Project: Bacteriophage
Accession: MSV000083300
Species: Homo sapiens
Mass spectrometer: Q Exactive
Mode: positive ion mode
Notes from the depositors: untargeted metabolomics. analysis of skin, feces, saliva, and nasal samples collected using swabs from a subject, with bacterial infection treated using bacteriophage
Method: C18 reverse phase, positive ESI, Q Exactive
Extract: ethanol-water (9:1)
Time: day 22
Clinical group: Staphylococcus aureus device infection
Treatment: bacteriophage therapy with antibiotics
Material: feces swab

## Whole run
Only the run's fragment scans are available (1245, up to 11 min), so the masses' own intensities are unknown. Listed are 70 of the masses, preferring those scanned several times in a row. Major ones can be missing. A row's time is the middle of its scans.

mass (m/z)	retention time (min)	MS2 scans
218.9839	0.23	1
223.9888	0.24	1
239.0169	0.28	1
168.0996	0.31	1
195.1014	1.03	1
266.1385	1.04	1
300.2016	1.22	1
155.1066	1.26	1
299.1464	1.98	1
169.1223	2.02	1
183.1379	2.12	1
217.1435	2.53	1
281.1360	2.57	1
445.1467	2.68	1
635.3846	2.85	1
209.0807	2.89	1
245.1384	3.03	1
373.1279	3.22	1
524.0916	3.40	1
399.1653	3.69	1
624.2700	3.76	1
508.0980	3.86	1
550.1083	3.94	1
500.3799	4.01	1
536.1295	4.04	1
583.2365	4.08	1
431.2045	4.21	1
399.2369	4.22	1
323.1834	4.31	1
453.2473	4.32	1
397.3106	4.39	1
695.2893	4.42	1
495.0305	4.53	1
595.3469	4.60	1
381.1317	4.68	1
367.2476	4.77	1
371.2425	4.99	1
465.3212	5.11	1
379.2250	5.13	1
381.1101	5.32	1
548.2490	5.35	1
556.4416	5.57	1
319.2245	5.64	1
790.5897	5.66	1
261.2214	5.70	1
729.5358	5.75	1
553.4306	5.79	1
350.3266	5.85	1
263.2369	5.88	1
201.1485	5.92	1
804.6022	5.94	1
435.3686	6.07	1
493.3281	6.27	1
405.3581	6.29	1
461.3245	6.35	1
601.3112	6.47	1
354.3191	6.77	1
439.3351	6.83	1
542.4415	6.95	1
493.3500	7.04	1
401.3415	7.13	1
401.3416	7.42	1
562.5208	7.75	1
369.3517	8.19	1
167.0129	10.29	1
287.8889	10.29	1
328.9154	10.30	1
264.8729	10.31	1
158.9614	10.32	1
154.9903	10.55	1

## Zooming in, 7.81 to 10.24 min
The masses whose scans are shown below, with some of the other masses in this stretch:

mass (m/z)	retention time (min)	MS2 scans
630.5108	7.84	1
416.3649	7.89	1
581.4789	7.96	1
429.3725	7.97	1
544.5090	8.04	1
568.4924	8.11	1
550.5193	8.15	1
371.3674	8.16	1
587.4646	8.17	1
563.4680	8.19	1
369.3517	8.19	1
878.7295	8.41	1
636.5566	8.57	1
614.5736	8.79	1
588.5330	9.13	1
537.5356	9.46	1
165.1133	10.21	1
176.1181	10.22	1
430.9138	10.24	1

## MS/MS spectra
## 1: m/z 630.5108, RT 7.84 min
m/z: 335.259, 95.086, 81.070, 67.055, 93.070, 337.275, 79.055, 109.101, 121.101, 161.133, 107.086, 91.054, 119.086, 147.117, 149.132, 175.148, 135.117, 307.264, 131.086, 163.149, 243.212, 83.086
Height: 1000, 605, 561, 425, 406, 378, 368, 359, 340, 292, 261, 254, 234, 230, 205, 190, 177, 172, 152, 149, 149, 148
Best ion formula, uncertain: C39H68NO5+.
Fragment ions: 67.055 C5H7+; 79.055 C6H7+; 81.070 C6H9+; 83.086 C6H11+; 91.054 C7H7+; 93.070 C7H9+; 95.086 C7H11+; 107.086 C8H11+; 109.101 C8H13+; 119.086 C9H11+; 121.101 C9H13+; 131.086 C10H11+; 135.117 C10H15+; 147.117 C11H15+; 149.132 C11H17+; 161.133 C12H17+; 163.149 C12H19+; 175.148 C13H19+; 243.212 C18H27+; 307.264 C20H35O2+; 335.259 C21H35O3+

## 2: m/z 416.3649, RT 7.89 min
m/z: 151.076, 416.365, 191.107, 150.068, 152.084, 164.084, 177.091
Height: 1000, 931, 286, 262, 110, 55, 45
Tentative formulas, best first: C24H51NO2P+ 0.15. Fragments with one fitting formula: 151.076 C9H11O2+.

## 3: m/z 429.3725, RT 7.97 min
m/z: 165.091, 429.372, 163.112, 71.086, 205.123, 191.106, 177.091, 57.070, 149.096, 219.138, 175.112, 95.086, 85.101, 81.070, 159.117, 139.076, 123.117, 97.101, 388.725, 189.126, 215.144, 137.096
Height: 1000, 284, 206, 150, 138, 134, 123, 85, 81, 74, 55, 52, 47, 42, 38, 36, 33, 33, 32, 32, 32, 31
Ion formula C29H49O2+; adduct and structure open. Class: Prenol lipids.
Fragment ions: 57.070 C4H9+; 71.086 C5H11+; 81.070 C6H9+; 85.101 C6H13+; 95.086 C7H11+; 149.096 C10H13O+; 163.112 C11H15O+; 165.091 C10H13O2+; 175.112 C12H15O+; 177.091 C11H13O2+; 191.106 C12H15O2+; 205.123 C13H17O2+; 219.138 C14H19O2+; 429.372 C29H49O2+ precursor

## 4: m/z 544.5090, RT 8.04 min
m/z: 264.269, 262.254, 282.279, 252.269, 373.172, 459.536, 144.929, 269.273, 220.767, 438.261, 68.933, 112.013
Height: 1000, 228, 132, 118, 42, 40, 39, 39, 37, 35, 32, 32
ceramide; Cer 18:1;O2/18:2; C36H67NO3; [M+H-H2O]+. Double-bond positions are not determined.
Fragment ions: 252.269 C17H34N+; 262.254 C18H32N+; 264.269 C18H34N+; 282.279 C18H36NO+

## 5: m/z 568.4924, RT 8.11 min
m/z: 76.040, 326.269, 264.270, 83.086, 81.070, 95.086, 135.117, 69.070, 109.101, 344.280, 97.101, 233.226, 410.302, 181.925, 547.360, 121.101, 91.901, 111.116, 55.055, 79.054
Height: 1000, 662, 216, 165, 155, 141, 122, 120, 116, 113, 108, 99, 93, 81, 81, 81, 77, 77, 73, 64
Ion C34H66NO5+, likely [M+H]+ of C34H65NO5; structure open. Class: Carboxylic acids and derivatives.
Fragment ions: 55.055 C4H7+; 69.070 C5H9+; 76.040 C2H6NO2+; 79.054 C6H7+; 81.070 C6H9+; 83.086 C6H11+; 95.086 C7H11+; 97.101 C7H13+; 109.101 C8H13+; 111.116 C8H15+; 121.101 C9H13+; 135.117 C10H15+; 233.226 C17H29+; 326.269 C19H36NO3+; 344.280 C19H38NO4+
Chance of each structure for C34H65NO5 [M+H]+: CC(C)CCCCCCCCCCCC(=O)OC(CCCCCCCCCCCC(C)C)CC(=O)NCC(=O)O, p=0.48; other, p=0.52

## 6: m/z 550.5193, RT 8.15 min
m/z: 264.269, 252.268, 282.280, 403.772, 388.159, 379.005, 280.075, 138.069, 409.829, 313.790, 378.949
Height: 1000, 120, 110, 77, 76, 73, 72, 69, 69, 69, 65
Fragments are those of a ceramide. Mass fits Cer 18:1;O2/17:1, C35H67NO3, as [M+H]+. Double-bond positions are not determined.
Fragment ions: 252.268 C17H34N+; 264.269 C18H34N+; 282.280 C18H36NO+

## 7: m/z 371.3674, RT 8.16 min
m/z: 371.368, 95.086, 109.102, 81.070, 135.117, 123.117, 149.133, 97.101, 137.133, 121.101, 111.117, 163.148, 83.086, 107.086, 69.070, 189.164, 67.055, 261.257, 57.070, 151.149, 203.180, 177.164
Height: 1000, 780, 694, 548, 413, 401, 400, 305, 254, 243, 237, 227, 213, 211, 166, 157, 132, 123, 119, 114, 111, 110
Ion formula C27H47+; adduct and structure open.
Fragment ions: 57.070 C4H9+; 67.055 C5H7+; 69.070 C5H9+; 81.070 C6H9+; 83.086 C6H11+; 95.086 C7H11+; 97.101 C7H13+; 107.086 C8H11+; 109.102 C8H13+; 111.117 C8H15+; 121.101 C9H13+; 123.117 C9H15+; 135.117 C10H15+; 137.133 C10H17+; 149.133 C11H17+; 151.149 C11H19+; 163.148 C12H19+; 177.164 C13H21+; 189.164 C14H21+; 203.180 C15H23+; 261.257 C19H33+; 371.368 C27H47+ precursor

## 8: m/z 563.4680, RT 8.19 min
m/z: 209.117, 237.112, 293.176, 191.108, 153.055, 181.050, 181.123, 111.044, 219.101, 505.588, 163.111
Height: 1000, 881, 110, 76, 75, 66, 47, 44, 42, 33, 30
Ion C35H63O5+, likely [M+H]+ of C35H62O5; structure open.
Fragment ions: 111.044 C6H7O2+; 153.055 C8H9O3+; 181.050 C9H9O4+; 181.123 C11H17O2+; 191.108 C12H15O2+; 209.117 C12H17O3+; 219.101 C13H15O3+; 237.112 C13H17O4+; 293.176 C17H25O4+

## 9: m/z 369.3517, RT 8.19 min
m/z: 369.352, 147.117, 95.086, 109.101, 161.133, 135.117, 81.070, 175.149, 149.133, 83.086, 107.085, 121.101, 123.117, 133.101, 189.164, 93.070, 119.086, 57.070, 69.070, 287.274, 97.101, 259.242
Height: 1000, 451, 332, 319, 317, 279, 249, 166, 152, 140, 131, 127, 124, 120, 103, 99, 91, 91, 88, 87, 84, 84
Ion formula C27H45+; adduct and structure open. Class: Steroids and steroid derivatives.
Fragment ions: 57.070 C4H9+; 69.070 C5H9+; 81.070 C6H9+; 83.086 C6H11+; 93.070 C7H9+; 95.086 C7H11+; 97.101 C7H13+; 107.085 C8H11+; 109.101 C8H13+; 119.086 C9H11+; 121.101 C9H13+; 123.117 C9H15+; 133.101 C10H13+; 135.117 C10H15+; 147.117 C11H15+; 149.133 C11H17+; 161.133 C12H17+; 175.149 C13H19+; 189.164 C14H21+; 259.242 C19H31+; 287.274 C21H35+ loss of C6H10; 369.352 C27H45+ precursor

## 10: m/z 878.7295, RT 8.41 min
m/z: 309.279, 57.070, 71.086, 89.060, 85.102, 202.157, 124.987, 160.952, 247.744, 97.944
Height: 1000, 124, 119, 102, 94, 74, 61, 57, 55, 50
Fragments with one fitting formula: 89.060 C4H9O2+, 85.102 C6H13+, 71.086 C5H11+, 57.070 C4H9+.

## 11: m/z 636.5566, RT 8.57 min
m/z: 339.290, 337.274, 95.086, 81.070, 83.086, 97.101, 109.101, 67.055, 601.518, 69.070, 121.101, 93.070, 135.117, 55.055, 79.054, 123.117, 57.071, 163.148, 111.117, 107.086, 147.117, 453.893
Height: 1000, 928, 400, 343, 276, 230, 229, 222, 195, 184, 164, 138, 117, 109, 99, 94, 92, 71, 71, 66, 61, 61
The fragments point to diacylglycerol: DG 18:1_18:2, C39H70O5, [M+NH4]+.
Fragment ions: 55.055 C4H7+; 57.071 C4H9+; 67.055 C5H7+; 69.070 C5H9+; 79.054 C6H7+; 81.070 C6H9+; 83.086 C6H11+; 93.070 C7H9+; 95.086 C7H11+; 97.101 C7H13+; 107.086 C8H11+; 109.101 C8H13+; 111.117 C8H15+; 121.101 C9H13+; 123.117 C9H15+; 135.117 C10H15+; 147.117 C11H15+; 163.148 C12H19+; 337.274 C21H37O3+; 339.290 C21H39O3+; 601.518 C39H69O4+ loss of H2O + NH3

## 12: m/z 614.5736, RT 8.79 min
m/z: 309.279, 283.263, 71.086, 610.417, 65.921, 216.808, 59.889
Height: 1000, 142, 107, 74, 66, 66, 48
Tentative formulas, best first: C37H76NO5+ 0.39. Fragments with one fitting formula: 71.086 C5H11+.

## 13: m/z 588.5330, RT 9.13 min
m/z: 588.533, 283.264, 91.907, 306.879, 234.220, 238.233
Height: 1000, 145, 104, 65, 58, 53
Best ion formula, uncertain: C36H71NNaO3+.

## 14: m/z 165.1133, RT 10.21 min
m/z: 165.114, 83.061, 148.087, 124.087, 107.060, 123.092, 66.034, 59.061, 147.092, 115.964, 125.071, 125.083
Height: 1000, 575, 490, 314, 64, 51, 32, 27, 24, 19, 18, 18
Ion formula C8H13N4+; adduct and structure open.
Fragment ions: 59.061 C2H7N2+; 66.034 C4H4N+ loss of C4H9N3; 83.061 C4H7N2+ loss of C4H6N2; 107.060 C6H7N2+ loss of C2H6N2; 123.092 C7H11N2+ loss of CH2N2; 124.087 C6H10N3+ loss of C2H3N; 148.087 C8H10N3+ loss of NH3; 165.114 C8H13N4+ precursor

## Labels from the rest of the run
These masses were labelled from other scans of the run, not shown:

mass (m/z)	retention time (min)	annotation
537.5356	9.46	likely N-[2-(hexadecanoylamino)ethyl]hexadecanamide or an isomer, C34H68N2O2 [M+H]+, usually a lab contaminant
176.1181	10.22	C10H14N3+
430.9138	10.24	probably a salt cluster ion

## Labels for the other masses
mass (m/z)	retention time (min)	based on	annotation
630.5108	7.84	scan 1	tentatively C39H68NO5+
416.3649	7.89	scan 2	unassigned
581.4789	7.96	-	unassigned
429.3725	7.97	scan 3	C29H49O2+
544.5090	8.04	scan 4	Cer 18:1;O2/18:2, C36H67NO3 [M+H-H2O]+
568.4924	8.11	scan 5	probably C34H65NO5 [M+H]+
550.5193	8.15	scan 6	Cer 18:1;O2/17:1, C35H67NO3 [M+H]+
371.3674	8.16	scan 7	C27H47+
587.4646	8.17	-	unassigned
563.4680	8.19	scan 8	probably C35H62O5 [M+H]+
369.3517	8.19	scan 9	C27H45+
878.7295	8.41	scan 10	unassigned
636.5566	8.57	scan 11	DG 18:1_18:2, C39H70O5 [M+NH4]+
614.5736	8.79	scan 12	unassigned
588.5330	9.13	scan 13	tentatively C36H71NNaO3+
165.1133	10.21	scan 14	C8H13N4+